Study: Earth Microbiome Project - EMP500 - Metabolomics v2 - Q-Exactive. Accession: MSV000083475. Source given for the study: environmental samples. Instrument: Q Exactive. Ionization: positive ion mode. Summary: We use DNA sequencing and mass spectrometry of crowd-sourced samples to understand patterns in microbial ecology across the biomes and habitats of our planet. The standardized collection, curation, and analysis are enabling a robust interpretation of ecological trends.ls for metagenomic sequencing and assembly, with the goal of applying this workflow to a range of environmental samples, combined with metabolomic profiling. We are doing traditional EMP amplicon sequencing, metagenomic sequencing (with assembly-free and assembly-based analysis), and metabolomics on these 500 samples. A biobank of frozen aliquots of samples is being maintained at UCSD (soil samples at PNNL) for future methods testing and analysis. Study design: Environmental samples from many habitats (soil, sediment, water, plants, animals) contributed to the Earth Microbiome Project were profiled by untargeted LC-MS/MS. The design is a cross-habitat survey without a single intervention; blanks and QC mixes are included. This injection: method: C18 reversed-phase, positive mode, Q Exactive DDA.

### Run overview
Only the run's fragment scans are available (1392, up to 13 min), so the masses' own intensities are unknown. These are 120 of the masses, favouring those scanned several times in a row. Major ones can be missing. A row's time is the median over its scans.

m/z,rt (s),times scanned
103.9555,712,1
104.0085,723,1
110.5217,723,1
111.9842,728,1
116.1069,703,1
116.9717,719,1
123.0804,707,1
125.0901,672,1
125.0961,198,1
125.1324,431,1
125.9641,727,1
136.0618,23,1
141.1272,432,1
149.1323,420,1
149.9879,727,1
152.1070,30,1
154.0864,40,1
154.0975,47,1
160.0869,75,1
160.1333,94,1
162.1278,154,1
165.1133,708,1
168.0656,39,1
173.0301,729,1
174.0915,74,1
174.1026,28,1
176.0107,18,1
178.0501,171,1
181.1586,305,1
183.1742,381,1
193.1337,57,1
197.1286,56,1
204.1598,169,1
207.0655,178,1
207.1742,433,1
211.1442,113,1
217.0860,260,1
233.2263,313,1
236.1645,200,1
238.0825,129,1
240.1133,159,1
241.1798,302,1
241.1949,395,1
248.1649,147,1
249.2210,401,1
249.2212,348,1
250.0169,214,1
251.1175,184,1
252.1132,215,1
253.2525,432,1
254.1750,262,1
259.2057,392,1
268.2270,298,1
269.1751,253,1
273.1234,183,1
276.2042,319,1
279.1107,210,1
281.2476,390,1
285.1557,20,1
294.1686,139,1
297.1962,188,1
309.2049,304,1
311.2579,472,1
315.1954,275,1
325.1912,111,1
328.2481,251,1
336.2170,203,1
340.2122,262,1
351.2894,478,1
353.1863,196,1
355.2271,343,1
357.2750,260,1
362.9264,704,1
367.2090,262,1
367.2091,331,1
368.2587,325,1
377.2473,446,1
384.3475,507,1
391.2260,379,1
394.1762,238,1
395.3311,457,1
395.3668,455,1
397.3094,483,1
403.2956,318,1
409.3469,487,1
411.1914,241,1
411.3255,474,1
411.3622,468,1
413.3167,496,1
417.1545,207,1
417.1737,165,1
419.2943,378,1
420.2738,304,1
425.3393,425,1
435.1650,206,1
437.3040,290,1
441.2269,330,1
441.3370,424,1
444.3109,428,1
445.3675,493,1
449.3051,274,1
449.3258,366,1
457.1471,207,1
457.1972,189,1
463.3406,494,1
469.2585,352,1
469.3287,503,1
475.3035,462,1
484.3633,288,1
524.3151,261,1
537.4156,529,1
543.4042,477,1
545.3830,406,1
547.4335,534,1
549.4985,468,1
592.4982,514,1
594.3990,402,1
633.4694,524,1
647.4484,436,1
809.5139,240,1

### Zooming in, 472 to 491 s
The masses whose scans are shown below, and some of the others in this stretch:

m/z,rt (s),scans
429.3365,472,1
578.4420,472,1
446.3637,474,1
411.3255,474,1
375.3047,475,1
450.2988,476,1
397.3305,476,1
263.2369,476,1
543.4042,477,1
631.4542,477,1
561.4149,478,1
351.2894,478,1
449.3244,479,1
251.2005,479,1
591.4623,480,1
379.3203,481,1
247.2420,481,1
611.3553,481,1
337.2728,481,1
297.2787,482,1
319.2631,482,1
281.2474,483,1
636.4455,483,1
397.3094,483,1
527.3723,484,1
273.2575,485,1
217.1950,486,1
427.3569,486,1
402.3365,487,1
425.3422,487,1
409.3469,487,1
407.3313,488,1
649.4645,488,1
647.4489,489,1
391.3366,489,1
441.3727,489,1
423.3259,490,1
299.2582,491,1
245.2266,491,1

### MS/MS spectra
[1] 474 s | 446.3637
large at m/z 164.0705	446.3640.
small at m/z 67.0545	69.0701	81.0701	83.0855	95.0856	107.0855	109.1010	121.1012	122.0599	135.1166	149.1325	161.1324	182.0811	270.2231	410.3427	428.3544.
The ion is C28H48NO3+. (p = 0.98).
Peaks:
69.0701 C5H9+
81.0701 C6H9+
95.0856 C7H11+
109.1010 C8H13+
122.0599 C7H8NO+
164.0705 C9H10NO2+
182.0811 C9H12NO3+
446.3640 precursor

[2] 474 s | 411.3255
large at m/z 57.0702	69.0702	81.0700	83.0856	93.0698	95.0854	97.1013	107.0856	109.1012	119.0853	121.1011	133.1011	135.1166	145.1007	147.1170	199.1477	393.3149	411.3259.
Level 4: C28H43O2+.
Peaks:
57.0702 C4H9+
69.0702 C5H9+
81.0700 C6H9+
83.0856 C6H11+
93.0698 C7H9+
95.0854 C7H11+
97.1013 C7H13+
107.0856 C8H11+
109.1012 C8H13+
119.0853 C9H11+
133.1011 C10H13+
135.1166 C10H15+
145.1007 C11H13+
147.1170 C11H15+
199.1477 C15H19+
393.3149 C28H41O+ (H2O lost)
411.3259 precursor

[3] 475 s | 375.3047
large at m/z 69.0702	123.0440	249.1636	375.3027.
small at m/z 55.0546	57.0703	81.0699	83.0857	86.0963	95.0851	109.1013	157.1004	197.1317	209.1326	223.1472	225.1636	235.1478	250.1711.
Best ion formula, uncertain: C28H39+. (p = 0.76).
Peaks:
55.0546 C4H7+
57.0703 C4H9+
69.0702 C5H9+
81.0699 C6H9+
83.0857 C6H11+
95.0851 C7H11+
109.1013 C8H13+
157.1004 C12H13+
197.1317 C15H17+
209.1326 C16H17+
223.1472 C17H19+
225.1636 C17H21+
235.1478 C18H19+
249.1636 C19H21+
250.1711 C19H22+•
375.3027 precursor

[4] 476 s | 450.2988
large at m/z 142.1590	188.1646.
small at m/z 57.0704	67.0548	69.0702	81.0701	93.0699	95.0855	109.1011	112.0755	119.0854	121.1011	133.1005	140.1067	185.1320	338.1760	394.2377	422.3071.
Best ion formula, uncertain: C29H40NO3+. A better scan would help confirm this. (p = 0.74).
Peaks:
57.0704 C4H9+
67.0548 C5H7+
69.0702 C5H9+
81.0701 C6H9+
93.0699 C7H9+
95.0855 C7H11+
109.1011 C8H13+
112.0755 C6H10NO+
119.0854 C9H11+
133.1005 C10H13+
140.1067 C8H14NO+
142.1590 C9H20N+
185.1320 C14H17+
188.1646 C10H22NO2+
338.1760 C21H24NO3+
394.2377 C25H32NO3+ (C4H8 lost)

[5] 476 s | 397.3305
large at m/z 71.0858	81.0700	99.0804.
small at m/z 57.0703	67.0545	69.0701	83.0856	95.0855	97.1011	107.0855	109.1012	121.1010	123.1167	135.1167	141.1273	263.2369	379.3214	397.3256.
Best ion formula, uncertain: C24H45O4+. A better scan would help confirm this. (p = 0.79).
Peaks:
57.0703 C4H9+
67.0545 C5H7+
69.0701 C5H9+
71.0858 C5H11+
81.0700 C6H9+
83.0856 C6H11+
95.0855 C7H11+
97.1011 C7H13+
99.0804 C6H11O+
107.0855 C8H11+
109.1012 C8H13+
123.1167 C9H15+
135.1167 C10H15+
141.1273 C9H17O+
263.2369 C18H31O+
379.3214 C24H43O3+ (H2O lost)

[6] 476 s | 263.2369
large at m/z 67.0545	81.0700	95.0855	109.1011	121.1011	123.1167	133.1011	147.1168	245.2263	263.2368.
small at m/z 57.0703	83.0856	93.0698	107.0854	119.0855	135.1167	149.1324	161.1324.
The ion is C18H31O+. (p = 1.00). Likely class: Fatty Acyls.
Peaks:
57.0703 C4H9+
67.0545 C5H7+
81.0700 C6H9+
83.0856 C6H11+
93.0698 C7H9+
95.0855 C7H11+
107.0854 C8H11+
109.1011 C8H13+
119.0855 C9H11+
123.1167 C9H15+
133.1011 C10H13+
135.1167 C10H15+
147.1168 C11H15+
149.1324 C11H17+
161.1324 C12H17+
245.2263 C18H29+ (H2O lost)
263.2368 precursor

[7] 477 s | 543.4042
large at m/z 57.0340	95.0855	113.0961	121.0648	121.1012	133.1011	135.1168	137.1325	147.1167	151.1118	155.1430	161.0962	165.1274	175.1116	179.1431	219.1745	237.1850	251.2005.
Best ion formula, uncertain: C34H55O5+. (p = 0.84).
Peaks:
57.0340 C3H5O+
95.0855 C7H11+
113.0961 C7H13O+
121.0648 C8H9O+
133.1011 C10H13+
135.1168 C10H15+
137.1325 C10H17+
147.1167 C11H15+
151.1118 C10H15O+
155.1430 C10H19O+
161.0962 C11H13O+
165.1274 C11H17O+
175.1116 C12H15O+
179.1431 C12H19O+
219.1745 C15H23O+
237.1850 C15H25O2+
251.2005 C16H27O2+

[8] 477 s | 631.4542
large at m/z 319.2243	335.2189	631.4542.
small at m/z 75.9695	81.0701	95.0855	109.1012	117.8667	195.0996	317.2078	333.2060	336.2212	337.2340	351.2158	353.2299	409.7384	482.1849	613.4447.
Ion C36H64NaO7+, likely [M+Na]+ of C36H64O7; structure open. (p = 0.82).
Peaks:
195.0996 C9H16NaO3+
317.2078 C18H30NaO3+
319.2243 C18H32NaO3+
333.2060 C20H29O4+
335.2189 C18H32NaO4+
337.2340 C18H34NaO4+
353.2299 C18H34NaO5+
613.4447 C36H62NaO6+ (H2O lost)
631.4542 precursor

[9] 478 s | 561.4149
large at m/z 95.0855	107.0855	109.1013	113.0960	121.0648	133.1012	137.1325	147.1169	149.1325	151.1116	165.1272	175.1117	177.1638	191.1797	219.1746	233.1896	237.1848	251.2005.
The ion is C34H57O6+. (p = 0.94).
Peaks:
95.0855 C7H11+
107.0855 C8H11+
109.1013 C8H13+
113.0960 C7H13O+
121.0648 C8H9O+
133.1012 C10H13+
137.1325 C10H17+
147.1169 C11H15+
149.1325 C11H17+
151.1116 C10H15O+
165.1272 C11H17O+
175.1117 C12H15O+
177.1638 C13H21+
191.1797 C14H23+
219.1746 C15H23O+
233.1896 C16H25O+
237.1848 C15H25O2+
251.2005 C16H27O2+

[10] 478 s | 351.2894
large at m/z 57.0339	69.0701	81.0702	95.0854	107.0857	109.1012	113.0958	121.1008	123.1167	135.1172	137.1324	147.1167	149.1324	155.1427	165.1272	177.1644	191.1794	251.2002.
Best ion formula, uncertain: C22H39O3+. (p = 0.89).
Candidates for C22H40O4 [M+H-H2O]+, with the chance of each:
3-[(Z)-tetradec-9-enoyl]oxyoctanoic acid, CCCCC=CCCCCCCCC(=O)OC(CCCCC)CC(=O)O, p=0.06
3-hydroxy undecanoic acid-C11:1, C=CCCCCCCCCC(=O)OC(CCCCCCCC)CC(=O)O, p=0.05
3-tridec-12-enoyloxynonanoic acid, C=CCCCCCCCCCCC(=O)OC(CCCCCC)CC(=O)O, p=0.04
not listed, p=0.85
Peaks:
57.0339 C3H5O+
69.0701 C5H9+
81.0702 C6H9+
95.0854 C7H11+
107.0857 C8H11+
109.1012 C8H13+
113.0958 C7H13O+
123.1167 C9H15+
135.1172 C10H15+
137.1324 C10H17+
147.1167 C11H15+
149.1324 C11H17+
155.1427 C10H19O+
165.1272 C11H17O+
177.1644 C13H21+
191.1794 C14H23+
251.2002 C16H27O2+

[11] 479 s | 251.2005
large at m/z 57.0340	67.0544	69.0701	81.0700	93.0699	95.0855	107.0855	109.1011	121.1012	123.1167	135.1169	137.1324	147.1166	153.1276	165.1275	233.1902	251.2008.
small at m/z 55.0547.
The ion is C16H27O2+. (p = 1.00).
Peaks:
55.0547 C4H7+
57.0340 C3H5O+
67.0544 C5H7+
69.0701 C5H9+
81.0700 C6H9+
93.0699 C7H9+
95.0855 C7H11+
107.0855 C8H11+
109.1011 C8H13+
123.1167 C9H15+
135.1169 C10H15+
137.1324 C10H17+
147.1166 C11H15+
153.1276 C10H17O+ (C6H10O lost)
165.1275 C11H17O+ (C5H10O lost)
233.1902 C16H25O+ (H2O lost)
251.2008 precursor

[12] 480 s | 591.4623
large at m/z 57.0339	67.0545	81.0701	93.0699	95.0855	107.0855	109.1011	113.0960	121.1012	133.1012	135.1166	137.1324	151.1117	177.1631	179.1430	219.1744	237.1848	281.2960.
Best ion formula, uncertain: C36H63O6+. A better scan would help confirm this. (p = 0.89).
Peaks:
57.0339 C3H5O+
67.0545 C5H7+
81.0701 C6H9+
93.0699 C7H9+
95.0855 C7H11+
107.0855 C8H11+
109.1011 C8H13+
113.0960 C7H13O+
133.1012 C10H13+
135.1166 C10H15+
137.1324 C10H17+
151.1117 C10H15O+
177.1631 C13H21+
179.1430 C12H19O+
219.1744 C15H23O+
237.1848 C15H25O2+

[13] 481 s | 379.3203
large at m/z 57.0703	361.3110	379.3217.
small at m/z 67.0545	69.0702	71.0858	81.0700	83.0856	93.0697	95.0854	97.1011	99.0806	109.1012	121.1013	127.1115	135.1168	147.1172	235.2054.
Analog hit: FA 18:3;O | [M+H]+ | delta +84.0939 | +C6H12. So [M+H]+ of C24H42O3. Likely change: C6H12 more (longer chain). The link is tentative.
Peaks:
57.0703 C4H9+
67.0545 C5H7+
69.0702 C5H9+
71.0858 C5H11+
81.0700 C6H9+
83.0856 C6H11+
93.0697 C7H9+
95.0854 C7H11+
97.1011 C7H13+
99.0806 C6H11O+
109.1012 C8H13+
135.1168 C10H15+
147.1172 C11H15+
235.2054 C16H27O+
361.3110 C24H41O2+ (H2O lost)
379.3217 precursor

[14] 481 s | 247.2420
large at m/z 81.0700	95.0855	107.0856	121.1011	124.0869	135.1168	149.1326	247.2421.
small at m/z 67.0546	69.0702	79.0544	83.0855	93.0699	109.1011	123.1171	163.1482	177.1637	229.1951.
The ion is C18H31+. (p = 1.00).
Candidates, with the chance of each:
octadeca-7,9,12-trien-6-ol, CCCCCC=CCC=CC=CC(O)CCCCC as [M+H-H2O]+, p=0.16
octadeca-9,12,15-trien-8-ol, CCC=CCC=CCC=CC(O)CCCCCCC as [M+H-H2O]+, p=0.08
octadeca-3,6,9,12-tetraene, CCC=CCC=CCC=CCC=CCCCCC as [M+H]+, p=0.06
not listed, p=0.70
Peaks:
67.0546 C5H7+
69.0702 C5H9+
79.0544 C6H7+
81.0700 C6H9+
83.0855 C6H11+
93.0699 C7H9+
95.0855 C7H11+
107.0856 C8H11+
109.1011 C8H13+
123.1171 C9H15+
135.1168 C10H15+
149.1326 C11H17+ (C7H14 lost)
163.1482 C12H19+ (C6H12 lost)
177.1637 C13H21+ (C5H10 lost)
247.2421 precursor

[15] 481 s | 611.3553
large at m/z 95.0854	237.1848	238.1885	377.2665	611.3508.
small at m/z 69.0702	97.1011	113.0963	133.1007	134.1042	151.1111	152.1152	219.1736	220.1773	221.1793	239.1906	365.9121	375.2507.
Best ion formula, uncertain: C34H52NaO8+. (p = 0.80).
Peaks:
69.0702 C5H9+
95.0854 C7H11+
97.1011 C7H13+
113.0963 C7H13O+
133.1007 C10H13+
151.1111 C10H15O+
219.1736 C15H23O+
237.1848 C15H25O2+
375.2507 C21H36NaO4+
377.2665 C21H38NaO4+
611.3508 precursor

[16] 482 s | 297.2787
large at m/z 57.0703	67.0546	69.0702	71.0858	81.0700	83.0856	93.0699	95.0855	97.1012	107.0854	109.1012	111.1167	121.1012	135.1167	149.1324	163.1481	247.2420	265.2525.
Tentatively the lipid FA 18:1 methyl ester (C19H36O2, [M+H]+). (p = 0.65).
Peaks:
57.0703 C4H9+
67.0546 C5H7+
69.0702 C5H9+
71.0858 C5H11+
81.0700 C6H9+
83.0856 C6H11+
93.0699 C7H9+
95.0855 C7H11+
97.1012 C7H13+
107.0854 C8H11+
109.1012 C8H13+
111.1167 C8H15+
135.1167 C10H15+
149.1324 C11H17+
163.1481 C12H19+
247.2420 C18H31+
265.2525 C18H33O+ (CH4O lost)

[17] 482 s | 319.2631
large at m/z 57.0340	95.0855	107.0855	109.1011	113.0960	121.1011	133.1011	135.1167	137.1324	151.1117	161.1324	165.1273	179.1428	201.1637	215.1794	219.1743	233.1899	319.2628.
The ion is C21H35O2+. (p = 0.99).
Peaks:
57.0340 C3H5O+
95.0855 C7H11+
107.0855 C8H11+
109.1011 C8H13+
113.0960 C7H13O+
133.1011 C10H13+
135.1167 C10H15+
137.1324 C10H17+
151.1117 C10H15O+
161.1324 C12H17+
165.1273 C11H17O+
179.1428 C12H19O+
201.1637 C15H21+
215.1794 C16H23+
219.1743 C15H23O+
233.1899 C16H25O+ (C5H10O lost)
319.2628 precursor

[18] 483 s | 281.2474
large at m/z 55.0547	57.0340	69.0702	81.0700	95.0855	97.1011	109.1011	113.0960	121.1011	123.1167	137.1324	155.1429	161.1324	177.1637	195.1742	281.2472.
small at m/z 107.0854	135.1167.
The ion is C18H33O2+. (p = 1.00).
Peaks:
55.0547 C4H7+
57.0340 C3H5O+
69.0702 C5H9+
81.0700 C6H9+
95.0855 C7H11+
97.1011 C7H13+
107.0854 C8H11+
109.1011 C8H13+
113.0960 C7H13O+
123.1167 C9H15+
135.1167 C10H15+
137.1324 C10H17+
155.1429 C10H19O+
177.1637 C13H21+
195.1742 C13H23O+ (C5H10O lost)
281.2472 precursor

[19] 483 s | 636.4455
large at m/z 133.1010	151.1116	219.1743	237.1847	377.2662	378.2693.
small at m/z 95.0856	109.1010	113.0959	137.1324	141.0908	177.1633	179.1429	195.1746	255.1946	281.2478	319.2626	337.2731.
Best ion formula, uncertain: C36H62NO8+. (p = 0.54).
Peaks:
95.0856 C7H11+
109.1010 C8H13+
113.0959 C7H13O+
133.1010 C10H13+
137.1324 C10H17+
141.0908 C8H13O2+
151.1116 C10H15O+
177.1633 C13H21+
179.1429 C12H19O+
195.1746 C13H23O+
219.1743 C15H23O+
237.1847 C15H25O2+
255.1946 C15H27O3+
281.2478 C18H33O2+
319.2626 C21H35O2+
337.2731 C21H37O3+

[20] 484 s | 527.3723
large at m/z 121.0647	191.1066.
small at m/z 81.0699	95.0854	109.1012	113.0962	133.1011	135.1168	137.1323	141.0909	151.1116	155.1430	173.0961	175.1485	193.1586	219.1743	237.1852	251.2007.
The ion is best explained as C33H51O5+.
Peaks:
81.0699 C6H9+
95.0854 C7H11+
109.1012 C8H13+
113.0962 C7H13O+
121.0647 C8H9O+
133.1011 C10H13+
135.1168 C10H15+
137.1323 C10H17+
141.0909 C8H13O2+
151.1116 C10H15O+
155.1430 C10H19O+
173.0961 C12H13O+
175.1485 C13H19+
191.1066 C12H15O2+
193.1586 C13H21O+
219.1743 C15H23O+
237.1852 C15H25O2+
251.2007 C16H27O2+

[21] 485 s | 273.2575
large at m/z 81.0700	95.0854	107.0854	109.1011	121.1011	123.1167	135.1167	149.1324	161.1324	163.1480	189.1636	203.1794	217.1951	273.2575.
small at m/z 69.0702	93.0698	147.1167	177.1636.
The ion is C20H33+. (p = 1.00).
Peaks:
69.0702 C5H9+
81.0700 C6H9+
93.0698 C7H9+
95.0854 C7H11+
107.0854 C8H11+
109.1011 C8H13+
123.1167 C9H15+
135.1167 C10H15+
147.1167 C11H15+
149.1324 C11H17+
161.1324 C12H17+
163.1480 C12H19+
177.1636 C13H21+ (C7H12 lost)
189.1636 C14H21+ (C6H12 lost)
203.1794 C15H23+ (C5H10 lost)
217.1951 C16H25+ (C4H8 lost)
273.2575 precursor

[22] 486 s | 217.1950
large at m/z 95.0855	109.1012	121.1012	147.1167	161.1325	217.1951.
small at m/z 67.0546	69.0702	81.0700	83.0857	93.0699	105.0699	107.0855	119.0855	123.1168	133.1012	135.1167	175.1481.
The ion is C16H25+. (p = 1.00).
Peaks:
67.0546 C5H7+
69.0702 C5H9+
81.0700 C6H9+
83.0857 C6H11+
93.0699 C7H9+
95.0855 C7H11+
105.0699 C8H9+
107.0855 C8H11+
109.1012 C8H13+
119.0855 C9H11+ (C7H14 lost)
123.1168 C9H15+ (C7H10 lost)
133.1012 C10H13+ (C6H12 lost)
135.1167 C10H15+ (C6H10 lost)
147.1167 C11H15+ (C5H10 lost)
161.1325 C12H17+ (C4H8 lost)
175.1481 C13H19+ (C3H6 lost)
217.1951 precursor

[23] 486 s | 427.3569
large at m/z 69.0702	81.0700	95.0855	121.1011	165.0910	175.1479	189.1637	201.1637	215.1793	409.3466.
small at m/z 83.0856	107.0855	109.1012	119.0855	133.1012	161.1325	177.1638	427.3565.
The ion is C29H47O2+. (p = 0.99).
Candidates for C29H46O2 [M+H]+, with the chance of each:
CC(C)=CCCC(C)=CCCC(C)CCCC1(C)CCc2c(C)c(O)c(C)c(C)c2O1, p=0.40
CC(C)=CCCC(C)=CCCC(C)=CCCC(C)CCc1c(C)c(O)c(C)c(C)c1O, p=0.06
C=CC(C(C)CCC=C(C)CCCC(C)C)C1(C)CCc2c(C)c(O)c(C)c(C)c2O1, p=0.04
not listed, p=0.50
Peaks:
69.0702 C5H9+
81.0700 C6H9+
83.0856 C6H11+
95.0855 C7H11+
107.0855 C8H11+
109.1012 C8H13+
119.0855 C9H11+
133.1012 C10H13+
161.1325 C12H17+
165.0910 C10H13O2+
175.1479 C13H19+
177.1638 C13H21+
189.1637 C14H21+
201.1637 C15H21+
215.1793 C16H23+
409.3466 C29H45O+ (H2O lost)
427.3565 precursor

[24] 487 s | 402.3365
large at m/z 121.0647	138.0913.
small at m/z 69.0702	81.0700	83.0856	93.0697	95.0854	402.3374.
Ion C26H44NO2+, likely [M+H]+ of C26H43NO2; structure open. (p = 0.94). Likely class: Phenols.
Peaks:
121.0647 C8H9O+
138.0913 C8H12NO+
402.3374 precursor

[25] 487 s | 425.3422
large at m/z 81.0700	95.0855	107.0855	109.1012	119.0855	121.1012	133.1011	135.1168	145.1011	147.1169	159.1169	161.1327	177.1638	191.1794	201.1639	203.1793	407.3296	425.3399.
The ion is C29H45O2+. (p = 0.90).
Peaks:
81.0700 C6H9+
95.0855 C7H11+
107.0855 C8H11+
109.1012 C8H13+
119.0855 C9H11+
133.1011 C10H13+
135.1168 C10H15+
145.1011 C11H13+
147.1169 C11H15+
159.1169 C12H15+
161.1327 C12H17+
177.1638 C13H21+
191.1794 C14H23+
201.1639 C15H21+
203.1793 C15H23+
407.3296 C29H43O+ (H2O lost)
425.3399 precursor

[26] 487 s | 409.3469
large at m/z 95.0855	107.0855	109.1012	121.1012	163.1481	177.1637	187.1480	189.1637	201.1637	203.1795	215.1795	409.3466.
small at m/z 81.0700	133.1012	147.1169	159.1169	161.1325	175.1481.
The ion is C29H45O+. (p = 1.00).
Peaks:
81.0700 C6H9+
95.0855 C7H11+
107.0855 C8H11+
109.1012 C8H13+
133.1012 C10H13+
147.1169 C11H15+
159.1169 C12H15+
161.1325 C12H17+
163.1481 C12H19+
175.1481 C13H19+
177.1637 C13H21+
187.1480 C14H19+
189.1637 C14H21+
201.1637 C15H21+
203.1795 C15H23+
215.1795 C16H23+
409.3466 precursor

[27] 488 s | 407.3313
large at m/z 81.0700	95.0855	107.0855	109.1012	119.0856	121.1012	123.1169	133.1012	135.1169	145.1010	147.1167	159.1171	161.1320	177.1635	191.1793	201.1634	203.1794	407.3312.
The ion is C29H43O+. (p = 0.94).
Peaks:
81.0700 C6H9+
95.0855 C7H11+
107.0855 C8H11+
109.1012 C8H13+
119.0856 C9H11+
123.1169 C9H15+
133.1012 C10H13+
135.1169 C10H15+
145.1010 C11H13+
147.1167 C11H15+
159.1171 C12H15+
161.1320 C12H17+
177.1635 C13H21+
191.1793 C14H23+
201.1634 C15H21+
203.1794 C15H23+
407.3312 precursor

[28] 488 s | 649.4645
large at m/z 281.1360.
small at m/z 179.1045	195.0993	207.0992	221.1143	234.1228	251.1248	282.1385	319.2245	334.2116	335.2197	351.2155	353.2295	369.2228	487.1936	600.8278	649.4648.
Ion C36H66NaO8+, likely [M+Na]+ of C36H66O8; structure open. (p = 0.91). Likely class: Fatty Acyls.
Candidates for C36H66O8 [M+Na]+, with the chance of each:
CCCCCC=CCC(O)C(O)CCCCCCCC(=O)OOOC(=O)CCCCCCCC=CCC(O)CCCCCC (in silico), p=0.10
not listed, p=0.90
Peaks:
179.1045 C9H16NaO2+
195.0993 C9H16NaO3+
207.0992 C10H16NaO3+
221.1143 C11H18NaO3+
281.1360 C13H22NaO5+
319.2245 C18H32NaO3+
351.2155 C20H31O5+
353.2295 C18H34NaO5+
649.4648 precursor

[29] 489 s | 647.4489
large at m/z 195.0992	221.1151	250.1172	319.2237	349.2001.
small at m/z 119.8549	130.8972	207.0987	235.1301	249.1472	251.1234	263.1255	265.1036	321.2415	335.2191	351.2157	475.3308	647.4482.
Best ion formula, uncertain: C36H64NaO8+. This ion alone may not settle the call. (p = 0.71).
Peaks:
195.0992 C9H16NaO3+
207.0987 C10H16NaO3+
221.1151 C11H18NaO3+
235.1301 C12H20NaO3+
263.1255 C13H20NaO4+
265.1036 C12H18NaO5+
319.2237 C18H32NaO3+
321.2415 C20H33O3+
335.2191 C18H32NaO4+
349.2001 C20H29O5+
351.2157 C20H31O5+
647.4482 precursor

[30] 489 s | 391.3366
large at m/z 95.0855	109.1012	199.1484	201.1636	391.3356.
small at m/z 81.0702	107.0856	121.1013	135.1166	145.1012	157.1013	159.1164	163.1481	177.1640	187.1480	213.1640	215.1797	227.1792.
Best ion formula, uncertain: C29H43+. This ion alone may not settle the call. (p = 0.64).
Peaks:
81.0702 C6H9+
95.0855 C7H11+
107.0856 C8H11+
109.1012 C8H13+
135.1166 C10H15+
145.1012 C11H13+
157.1013 C12H13+
159.1164 C12H15+
163.1481 C12H19+
177.1640 C13H21+
187.1480 C14H19+
199.1484 C15H19+
201.1636 C15H21+
213.1640 C16H21+
215.1797 C16H23+
227.1792 C17H23+
391.3356 precursor

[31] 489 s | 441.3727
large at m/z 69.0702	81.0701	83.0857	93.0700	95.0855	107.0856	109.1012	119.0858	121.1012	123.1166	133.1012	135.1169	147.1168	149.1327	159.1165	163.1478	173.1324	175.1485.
The ion is C30H49O2+. (p = 1.00). Likely class: Prenol lipids.
Peaks:
69.0702 C5H9+
81.0701 C6H9+
83.0857 C6H11+
93.0700 C7H9+
95.0855 C7H11+
107.0856 C8H11+
109.1012 C8H13+
119.0858 C9H11+
123.1166 C9H15+
133.1012 C10H13+
135.1169 C10H15+
147.1168 C11H15+
149.1327 C11H17+
159.1165 C12H15+
163.1478 C12H19+
173.1324 C13H17+
175.1485 C13H19+

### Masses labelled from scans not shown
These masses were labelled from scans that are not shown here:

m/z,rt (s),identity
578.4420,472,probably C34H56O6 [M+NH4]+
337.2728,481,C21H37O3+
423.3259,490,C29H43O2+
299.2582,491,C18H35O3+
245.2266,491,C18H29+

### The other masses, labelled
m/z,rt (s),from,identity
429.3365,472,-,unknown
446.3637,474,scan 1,C28H48NO3+
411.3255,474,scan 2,C28H43O2+
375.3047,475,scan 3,tentatively C28H39+
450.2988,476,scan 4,tentatively C29H40NO3+
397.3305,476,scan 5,tentatively C24H45O4+
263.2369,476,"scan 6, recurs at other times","C18H31O+ (perhaps background, or a peak's tail)"
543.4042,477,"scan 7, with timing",probably [M+H-H2O]+ of the molecule that gives 578.4420 (C34H56O6)
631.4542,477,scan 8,probably C36H64O7 [M+Na]+
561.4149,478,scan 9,C34H57O6+
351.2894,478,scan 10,tentatively C22H39O3+
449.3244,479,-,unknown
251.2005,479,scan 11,C16H27O2+
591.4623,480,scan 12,tentatively C36H63O6+
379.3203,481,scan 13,probably C24H42O3 [M+H]+
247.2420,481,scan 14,C18H31+
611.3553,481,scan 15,tentatively C34H52NaO8+
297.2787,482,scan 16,"tentatively FA 18:1 methyl ester, C19H36O2 [M+H]+"
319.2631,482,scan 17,C21H35O2+
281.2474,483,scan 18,C18H33O2+
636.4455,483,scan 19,tentatively C36H62NO8+
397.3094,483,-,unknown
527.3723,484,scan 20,C33H51O5+
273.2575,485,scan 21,C20H33+
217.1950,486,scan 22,C16H25+
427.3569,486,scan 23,C29H47O2+
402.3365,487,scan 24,probably C26H43NO2 [M+H]+
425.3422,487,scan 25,C29H45O2+
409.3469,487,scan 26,C29H45O+
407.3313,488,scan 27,C29H43O+
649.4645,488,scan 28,probably C36H66O8 [M+Na]+
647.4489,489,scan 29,tentatively C36H64NaO8+
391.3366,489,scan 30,tentatively C29H43+
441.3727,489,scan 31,C30H49O2+

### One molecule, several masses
- At 472 s, 2 masses probably come from one molecule, C34H56O6: 578.4420 [M+NH4]+ and 543.4042 [M+H-H2O]+.